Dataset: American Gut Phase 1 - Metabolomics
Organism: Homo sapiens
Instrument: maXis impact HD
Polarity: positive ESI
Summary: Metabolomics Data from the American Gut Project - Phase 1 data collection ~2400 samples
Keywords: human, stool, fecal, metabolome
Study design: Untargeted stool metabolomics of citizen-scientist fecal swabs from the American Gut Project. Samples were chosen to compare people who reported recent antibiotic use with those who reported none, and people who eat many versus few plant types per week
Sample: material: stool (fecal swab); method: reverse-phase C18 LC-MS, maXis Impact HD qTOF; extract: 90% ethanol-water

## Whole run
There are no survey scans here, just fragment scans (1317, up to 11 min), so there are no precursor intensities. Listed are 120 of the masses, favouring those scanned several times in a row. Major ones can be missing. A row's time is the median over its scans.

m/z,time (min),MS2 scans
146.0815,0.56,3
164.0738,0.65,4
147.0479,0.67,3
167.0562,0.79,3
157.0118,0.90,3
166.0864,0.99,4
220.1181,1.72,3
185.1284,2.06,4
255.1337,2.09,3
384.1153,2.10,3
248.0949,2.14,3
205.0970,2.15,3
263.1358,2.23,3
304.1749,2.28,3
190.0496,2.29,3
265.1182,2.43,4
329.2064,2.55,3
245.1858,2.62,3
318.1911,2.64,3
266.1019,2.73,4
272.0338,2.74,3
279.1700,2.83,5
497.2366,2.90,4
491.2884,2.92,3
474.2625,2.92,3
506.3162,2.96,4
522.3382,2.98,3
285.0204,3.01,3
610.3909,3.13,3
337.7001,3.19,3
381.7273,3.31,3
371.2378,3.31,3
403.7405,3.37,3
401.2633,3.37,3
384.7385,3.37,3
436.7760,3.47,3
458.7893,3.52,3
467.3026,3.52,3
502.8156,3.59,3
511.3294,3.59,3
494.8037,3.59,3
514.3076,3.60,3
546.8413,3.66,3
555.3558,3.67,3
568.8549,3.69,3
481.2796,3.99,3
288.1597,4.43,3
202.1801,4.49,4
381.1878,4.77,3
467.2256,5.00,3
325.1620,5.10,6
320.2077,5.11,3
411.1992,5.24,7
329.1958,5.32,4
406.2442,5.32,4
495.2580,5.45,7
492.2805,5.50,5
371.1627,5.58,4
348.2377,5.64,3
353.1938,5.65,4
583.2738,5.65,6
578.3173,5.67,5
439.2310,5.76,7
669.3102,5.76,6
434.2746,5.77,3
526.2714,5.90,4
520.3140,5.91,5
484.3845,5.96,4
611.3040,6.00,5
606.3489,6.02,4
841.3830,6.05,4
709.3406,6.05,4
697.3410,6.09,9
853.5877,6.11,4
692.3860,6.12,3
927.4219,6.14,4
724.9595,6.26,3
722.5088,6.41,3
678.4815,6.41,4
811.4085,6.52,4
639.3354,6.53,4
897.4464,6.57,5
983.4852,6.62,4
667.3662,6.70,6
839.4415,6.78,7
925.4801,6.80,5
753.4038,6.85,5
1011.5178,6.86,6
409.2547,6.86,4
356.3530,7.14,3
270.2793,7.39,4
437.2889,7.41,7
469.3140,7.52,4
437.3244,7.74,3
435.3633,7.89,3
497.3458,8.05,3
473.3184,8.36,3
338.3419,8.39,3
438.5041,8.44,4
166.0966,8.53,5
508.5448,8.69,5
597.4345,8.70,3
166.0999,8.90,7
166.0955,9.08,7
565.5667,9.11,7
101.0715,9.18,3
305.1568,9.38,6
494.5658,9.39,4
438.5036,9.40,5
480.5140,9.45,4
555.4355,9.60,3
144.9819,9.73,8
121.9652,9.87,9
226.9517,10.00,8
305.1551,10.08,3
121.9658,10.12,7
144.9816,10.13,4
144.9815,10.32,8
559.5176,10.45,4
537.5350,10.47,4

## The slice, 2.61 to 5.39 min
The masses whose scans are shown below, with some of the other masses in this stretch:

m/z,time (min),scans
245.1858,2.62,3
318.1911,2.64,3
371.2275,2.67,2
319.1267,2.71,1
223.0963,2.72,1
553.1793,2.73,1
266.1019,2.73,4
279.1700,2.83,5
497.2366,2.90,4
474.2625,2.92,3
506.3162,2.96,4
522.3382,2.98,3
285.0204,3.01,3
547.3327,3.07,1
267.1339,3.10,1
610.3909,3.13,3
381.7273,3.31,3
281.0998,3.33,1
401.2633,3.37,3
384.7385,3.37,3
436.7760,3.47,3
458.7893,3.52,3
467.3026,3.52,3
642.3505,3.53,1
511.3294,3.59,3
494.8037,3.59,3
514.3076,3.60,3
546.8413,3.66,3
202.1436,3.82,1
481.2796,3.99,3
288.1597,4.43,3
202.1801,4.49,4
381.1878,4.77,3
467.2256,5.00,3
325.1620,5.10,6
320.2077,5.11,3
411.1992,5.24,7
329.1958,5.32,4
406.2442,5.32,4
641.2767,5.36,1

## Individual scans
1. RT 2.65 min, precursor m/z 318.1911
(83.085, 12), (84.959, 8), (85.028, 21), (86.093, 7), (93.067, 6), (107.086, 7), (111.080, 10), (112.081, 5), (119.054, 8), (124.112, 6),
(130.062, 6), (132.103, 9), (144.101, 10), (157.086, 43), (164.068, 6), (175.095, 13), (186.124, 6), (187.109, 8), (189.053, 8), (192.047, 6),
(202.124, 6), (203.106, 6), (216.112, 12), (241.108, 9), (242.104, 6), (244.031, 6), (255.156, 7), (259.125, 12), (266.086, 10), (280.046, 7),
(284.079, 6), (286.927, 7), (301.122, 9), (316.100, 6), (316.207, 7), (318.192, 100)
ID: Lipid: CAR 8:1;O2 (C15H27NO6, [M+H]+). The places of the oxygens and of any double bond are not determined.
Annotated peaks: 83.085 C6H11+; 85.028 C4H5O2+; 107.086 C8H11+; 111.080 C7H11O+; 124.112 C8H14N+; 144.101 C7H14NO2+; 157.086 C8H13O3+; 203.106 C13H15O2+; 241.108 C12H17O5+; 318.192 C15H28NO6+ (precursor)

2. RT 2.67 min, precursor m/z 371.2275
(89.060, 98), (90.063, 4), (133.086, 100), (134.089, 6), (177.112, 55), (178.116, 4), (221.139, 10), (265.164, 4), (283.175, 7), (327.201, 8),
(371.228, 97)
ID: The ion is C16H35O9+. Class: Organooxygen compounds.
Annotated peaks: 89.060 C4H9O2+; 133.086 C6H13O3+; 177.112 C8H17O4+; 221.139 C10H21O5+; 283.175 C12H27O7+ (loss of C4H8O2); 327.201 C14H31O8+ (loss of C2H4O); 371.228 C16H35O9+ (precursor)

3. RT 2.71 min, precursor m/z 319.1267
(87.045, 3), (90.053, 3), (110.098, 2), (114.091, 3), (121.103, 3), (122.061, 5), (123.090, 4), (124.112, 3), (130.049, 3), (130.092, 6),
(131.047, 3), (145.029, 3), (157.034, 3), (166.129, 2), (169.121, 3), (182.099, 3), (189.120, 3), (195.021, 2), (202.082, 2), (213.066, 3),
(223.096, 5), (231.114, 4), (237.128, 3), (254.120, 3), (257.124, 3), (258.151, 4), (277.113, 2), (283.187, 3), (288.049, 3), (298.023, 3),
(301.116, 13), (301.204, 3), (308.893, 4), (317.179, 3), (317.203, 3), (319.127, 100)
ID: Mass differences fit H2O to 301.116. Low-mass fragments fit 130.049 C5H8NO3+, 124.112 C8H14N+, 114.091 C6H12NO+. Formula: undetermined. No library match.

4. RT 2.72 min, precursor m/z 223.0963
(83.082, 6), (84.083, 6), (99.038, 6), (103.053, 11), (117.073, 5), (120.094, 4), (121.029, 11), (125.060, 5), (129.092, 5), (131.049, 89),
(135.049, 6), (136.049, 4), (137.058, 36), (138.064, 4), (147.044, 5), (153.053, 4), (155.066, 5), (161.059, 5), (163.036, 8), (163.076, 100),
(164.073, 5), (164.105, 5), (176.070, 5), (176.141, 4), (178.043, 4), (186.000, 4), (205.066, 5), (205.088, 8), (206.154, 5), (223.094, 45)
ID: Ion formula probably C12H15O4+. Another ion of the same compound would help confirm this.

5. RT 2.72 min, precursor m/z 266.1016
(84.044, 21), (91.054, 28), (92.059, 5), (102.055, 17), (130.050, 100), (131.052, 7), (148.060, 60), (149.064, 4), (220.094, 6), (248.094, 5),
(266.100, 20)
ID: Level 2: N-Phenylacetylglutamic acid | C13H15NO5 | [M+H]+ | O=C(O)CCC(NC(=O)Cc1ccccc1)C(=O)O.
Annotated peaks: 84.044 C4H6NO+; 91.054 C7H7+ benzyl/tropylium; 102.055 C4H8NO2+; 130.050 C5H8NO3+; 148.060 C5H10NO4+ (*NC(CCC(=O)O)C(=O)O); 266.100 C13H16NO5+ (precursor)

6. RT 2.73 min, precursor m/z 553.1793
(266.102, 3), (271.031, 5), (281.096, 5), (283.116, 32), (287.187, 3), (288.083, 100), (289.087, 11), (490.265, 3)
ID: Elutes with scan 5, and together they fit one molecule, C13H15NO5, as [M+H]+ there and [2M+Na]+ here. [2M+Na]+ of C13H15NO5, probably N-Phenylacetylglutamic acid, O=C(O)CCC(NC(=O)Cc1ccccc1)C(=O)O. Another ion of the same compound would help confirm this.
Annotated peaks: 271.031 C11H8N2NaO5+; 288.083 C13H15NNaO5+

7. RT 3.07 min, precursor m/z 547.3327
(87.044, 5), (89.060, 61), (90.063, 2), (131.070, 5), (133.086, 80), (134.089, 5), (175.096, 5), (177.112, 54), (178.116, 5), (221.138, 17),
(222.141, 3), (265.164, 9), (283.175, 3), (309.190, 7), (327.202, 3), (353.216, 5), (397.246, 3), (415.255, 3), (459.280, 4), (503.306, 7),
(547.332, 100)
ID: The ion is C24H51O13+.
Annotated peaks: 87.044 C4H7O2+; 89.060 C4H9O2+; 131.070 C6H11O3+; 133.086 C6H13O3+; 175.096 C8H15O4+; 177.112 C8H17O4+; 221.138 C10H21O5+; 265.164 C12H25O6+; 309.190 C14H29O7+; 327.202 C14H31O8+; 353.216 C16H33O8+; 459.280 C20H43O11+ (loss of C4H8O2); 503.306 C22H47O12+ (loss of C2H4O); 547.332 C24H51O13+ (precursor)

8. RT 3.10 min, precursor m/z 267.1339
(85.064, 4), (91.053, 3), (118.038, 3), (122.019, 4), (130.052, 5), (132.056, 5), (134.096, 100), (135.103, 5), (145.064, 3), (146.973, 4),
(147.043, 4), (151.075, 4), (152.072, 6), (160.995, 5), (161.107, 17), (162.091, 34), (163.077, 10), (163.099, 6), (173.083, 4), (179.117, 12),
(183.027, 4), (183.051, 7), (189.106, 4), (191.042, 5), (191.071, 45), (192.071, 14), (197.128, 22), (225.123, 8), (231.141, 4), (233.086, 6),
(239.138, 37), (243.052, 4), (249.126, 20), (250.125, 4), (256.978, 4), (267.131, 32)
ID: The ion is C13H19N2O4+.
Annotated peaks: 85.064 C5H9O+; 134.096 C9H12N+; 161.107 C10H13N2+; 162.091 C10H12NO+; 179.117 C10H15N2O+ (loss of C3H4O3); 191.071 C11H11O3+ (loss of C2H8N2O); 197.128 C10H17N2O2+ (loss of C3H2O2); 225.123 C11H17N2O3+ (loss of C2H2O); 239.138 C12H19N2O3+ (loss of CO); 267.131 C13H19N2O4+ (precursor)
Chance of each structure for C13H18N2O4 [M+H]+: CC(=O)NC(CCCCn1cccc1C=O)C(=O)O (in silico): 0.13; none of these: 0.87

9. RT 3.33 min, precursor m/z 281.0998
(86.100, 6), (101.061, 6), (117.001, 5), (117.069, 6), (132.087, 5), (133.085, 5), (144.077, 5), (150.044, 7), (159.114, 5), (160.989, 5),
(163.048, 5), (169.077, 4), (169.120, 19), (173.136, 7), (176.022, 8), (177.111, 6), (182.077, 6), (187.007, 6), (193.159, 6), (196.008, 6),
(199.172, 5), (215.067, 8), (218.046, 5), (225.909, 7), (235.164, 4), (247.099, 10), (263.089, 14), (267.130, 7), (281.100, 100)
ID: Ion formula probably C12H18NaO6+.

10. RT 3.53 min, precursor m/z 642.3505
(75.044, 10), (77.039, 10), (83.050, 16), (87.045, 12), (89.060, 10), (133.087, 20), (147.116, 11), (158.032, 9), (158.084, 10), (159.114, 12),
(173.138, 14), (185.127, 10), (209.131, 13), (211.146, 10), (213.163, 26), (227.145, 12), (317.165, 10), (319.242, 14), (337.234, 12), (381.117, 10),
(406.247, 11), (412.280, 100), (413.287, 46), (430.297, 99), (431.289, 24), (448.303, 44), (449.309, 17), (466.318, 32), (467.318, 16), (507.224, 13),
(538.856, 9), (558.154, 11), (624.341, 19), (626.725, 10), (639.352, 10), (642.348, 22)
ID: Ion formula probably C32H52NO12+.
Annotated peaks: 75.044 C3H7O2+; 77.039 C6H5+; 83.050 C5H7O+; 89.060 C4H9O2+; 133.087 C6H13O3+; 147.116 C11H15+; 209.131 C16H17+; 213.163 C16H21+; 319.242 C24H31+; 381.117 C18H21O9+; 412.280 C23H40O6+•; 413.287 C23H41O6+; 430.297 C26H40NO4+; 448.303 C26H42NO5+; 466.318 C26H44NO6+; 467.318 C23H47O9+; 642.348 C32H52NO12+ (precursor)
Chance of each structure for C32H51NO12 [M+H]+: CC(CCC(=O)NCC(=O)O)C1CCC2C3C(O)CC4CC(OC5OC(C(=O)O)C(O)C(O)C5O)CCC4(C)C3CC(O)C12C: 0.38; CC(CCC(=O)NCC(=O)O)C1CCC2C3CCC4CC(OC5OC(C(=O)O)C(O)C(O)C5O)CC(O)C4(C)C3CC(O)C12C: 0.03; none of these: 0.59

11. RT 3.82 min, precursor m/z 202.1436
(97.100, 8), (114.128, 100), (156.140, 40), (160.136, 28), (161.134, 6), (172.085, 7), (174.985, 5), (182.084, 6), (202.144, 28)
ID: Ion formula probably C10H20NO3+. The call may need more than this one scan.
Annotated peaks: 114.128 C7H16N+ (loss of C3H4O3); 202.144 C10H20NO3+ (precursor)
Chance of each structure for C10H19NO3 [M+H]+: N-Acetylaminooctanoic acid, CCCCCCC(NC(C)=O)C(=O)O: 0.45; none of these: 0.55

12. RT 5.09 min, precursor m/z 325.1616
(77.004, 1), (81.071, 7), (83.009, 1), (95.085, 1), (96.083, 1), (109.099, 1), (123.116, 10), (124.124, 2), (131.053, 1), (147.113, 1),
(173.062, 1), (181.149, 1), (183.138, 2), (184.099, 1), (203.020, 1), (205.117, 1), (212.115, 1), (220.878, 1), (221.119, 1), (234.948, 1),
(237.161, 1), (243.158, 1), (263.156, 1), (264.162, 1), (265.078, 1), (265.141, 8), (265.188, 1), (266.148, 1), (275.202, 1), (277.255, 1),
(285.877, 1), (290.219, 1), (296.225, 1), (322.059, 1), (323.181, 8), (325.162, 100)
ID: Ion C15H26NaO6+, likely [M+Na]+ of C15H26O6; structure open.
Annotated peaks: 81.071 C6H9+; 95.085 C7H11+; 123.116 C9H15+; 183.138 C11H19O2+; 243.158 C13H23O4+ (loss of C2H3NaO2); 265.141 C13H22NaO4+ (loss of C2H4O2); 325.162 C15H26NaO6+ (precursor)
Chance of each structure for C15H26O6 [M+Na]+: 2,2-bis(acetyloxymethyl)heptyl acetate, CCCCCC(COC(C)=O)(COC(C)=O)COC(C)=O: 0.08; (3,6-diacetyloxy-2,4-dimethylheptyl) acetate, CC(=O)OCC(C)C(OC(C)=O)C(C)CC(C)OC(C)=O: 0.08; none of these: 0.84

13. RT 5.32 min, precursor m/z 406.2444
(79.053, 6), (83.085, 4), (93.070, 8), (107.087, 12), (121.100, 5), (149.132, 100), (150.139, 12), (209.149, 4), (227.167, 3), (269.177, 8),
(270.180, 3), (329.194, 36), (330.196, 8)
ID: Ion C19H36NO8+, likely [M+NH4]+ of C19H32O8; structure open.
Annotated peaks: 93.070 C7H9+; 121.100 C9H13+; 149.132 C11H17+; 329.194 C17H29O6+ (loss of C2H7NO2)

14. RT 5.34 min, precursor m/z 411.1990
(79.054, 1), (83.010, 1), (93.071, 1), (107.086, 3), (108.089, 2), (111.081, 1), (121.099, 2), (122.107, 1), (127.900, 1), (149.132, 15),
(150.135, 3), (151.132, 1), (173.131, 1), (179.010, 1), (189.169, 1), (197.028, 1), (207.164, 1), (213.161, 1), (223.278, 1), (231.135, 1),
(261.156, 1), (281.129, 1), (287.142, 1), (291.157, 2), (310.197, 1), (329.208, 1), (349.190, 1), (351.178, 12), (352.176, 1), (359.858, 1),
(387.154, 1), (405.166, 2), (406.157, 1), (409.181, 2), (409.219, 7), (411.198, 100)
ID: Elutes with scan 13, and together they fit one molecule, C19H32O8, as [M+NH4]+ there and [M+Na]+ here. So this ion is probably C19H32NaO8+.
Annotated peaks: 79.054 C6H7+; 83.010 C2H4NaO2+; 93.071 C7H9+; 111.081 C7H11O+; 149.132 C11H17+; 197.028 C5H9O8+; 231.135 C13H20NaO2+; 351.178 C17H28NaO6+ (loss of C2H4O2); 411.198 C19H32NaO8+ (precursor)

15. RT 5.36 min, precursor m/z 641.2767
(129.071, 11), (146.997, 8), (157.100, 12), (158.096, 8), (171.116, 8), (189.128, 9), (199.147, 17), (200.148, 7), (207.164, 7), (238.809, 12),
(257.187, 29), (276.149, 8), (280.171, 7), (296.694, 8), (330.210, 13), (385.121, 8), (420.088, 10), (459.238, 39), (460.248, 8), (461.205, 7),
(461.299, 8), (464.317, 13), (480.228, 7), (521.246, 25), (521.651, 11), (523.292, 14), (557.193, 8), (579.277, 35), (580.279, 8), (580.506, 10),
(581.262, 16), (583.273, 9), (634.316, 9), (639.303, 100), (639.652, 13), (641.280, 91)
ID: Ion formula probably C29H46NaO14+. A better scan would help confirm this.

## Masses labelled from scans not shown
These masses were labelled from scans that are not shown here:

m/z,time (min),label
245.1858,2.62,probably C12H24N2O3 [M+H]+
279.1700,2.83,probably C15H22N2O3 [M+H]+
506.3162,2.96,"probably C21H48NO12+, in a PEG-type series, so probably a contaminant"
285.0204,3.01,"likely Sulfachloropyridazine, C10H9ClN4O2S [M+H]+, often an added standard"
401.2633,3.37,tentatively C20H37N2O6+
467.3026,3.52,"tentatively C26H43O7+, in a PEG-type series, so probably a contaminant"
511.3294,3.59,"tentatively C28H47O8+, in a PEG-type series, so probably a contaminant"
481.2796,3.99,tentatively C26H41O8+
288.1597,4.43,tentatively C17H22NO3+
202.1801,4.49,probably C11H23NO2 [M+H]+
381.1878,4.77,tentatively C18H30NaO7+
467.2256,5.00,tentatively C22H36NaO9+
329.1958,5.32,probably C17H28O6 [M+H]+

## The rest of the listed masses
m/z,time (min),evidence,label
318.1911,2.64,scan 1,"CAR 8:1;O2, C15H27NO6 [M+H]+"
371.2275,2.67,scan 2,C16H35O9+
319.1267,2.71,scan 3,not assigned
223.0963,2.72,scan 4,tentatively C12H15O4+
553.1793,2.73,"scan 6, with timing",probably [2M+Na]+ of the molecule that gives 266.1019 (putatively N-Phenylacetylglutamic acid)
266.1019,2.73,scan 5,"putatively N-Phenylacetylglutamic acid, C13H15NO5 [M+H]+"
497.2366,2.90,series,"likely an ethoxylated polymer, in a series with steps of C2H4O"
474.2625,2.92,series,"likely an ethoxylated polymer, in a series with steps of C2H4O"
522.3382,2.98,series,"likely an ethoxylated polymer, in a series with steps of C2H4O"
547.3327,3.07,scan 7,C24H51O13+
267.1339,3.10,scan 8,C13H19N2O4+
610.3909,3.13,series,"likely an ethoxylated polymer, in a series with steps of C2H4O"
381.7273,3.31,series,"likely an ethoxylated polymer, in a series with steps of C2H4O"
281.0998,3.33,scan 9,tentatively C12H18NaO6+
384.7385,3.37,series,"likely an ethoxylated polymer, in a series with steps of C2H4O"
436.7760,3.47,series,"likely an ethoxylated polymer, in a series with steps of C2H4O"
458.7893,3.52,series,"likely an ethoxylated polymer, in a series with steps of C2H4O"
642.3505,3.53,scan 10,tentatively C32H52NO12+
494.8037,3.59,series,"likely an ethoxylated polymer, in a series with steps of C2H4O"
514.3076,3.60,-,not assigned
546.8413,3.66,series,"likely an ethoxylated polymer, in a series with steps of C2H4O"
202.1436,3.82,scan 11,tentatively C10H20NO3+
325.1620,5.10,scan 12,probably C15H26O6 [M+Na]+
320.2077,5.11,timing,probably [M+NH4]+ of the molecule that gives 325.1620 (C15H26O6)
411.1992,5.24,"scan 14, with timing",probably [M+Na]+ of the molecule that gives 406.2442 (C19H32O8)
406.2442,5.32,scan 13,probably C19H32O8 [M+NH4]+
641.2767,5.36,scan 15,tentatively C29H46NaO14+

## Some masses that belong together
- At 2.73 min, 2 masses probably come from one molecule, putatively N-Phenylacetylglutamic acid (C13H15NO5): 266.1019 [M+H]+ and 553.1793 [2M+Na]+.
- At 5.10 min, 2 masses probably come from one molecule, C15H26O6: 325.1620 [M+Na]+ and 320.2077 [M+NH4]+.
- At 5.32 min, 2 masses probably come from one molecule, C19H32O8: 406.2442 [M+NH4]+ and 411.1992 [M+Na]+.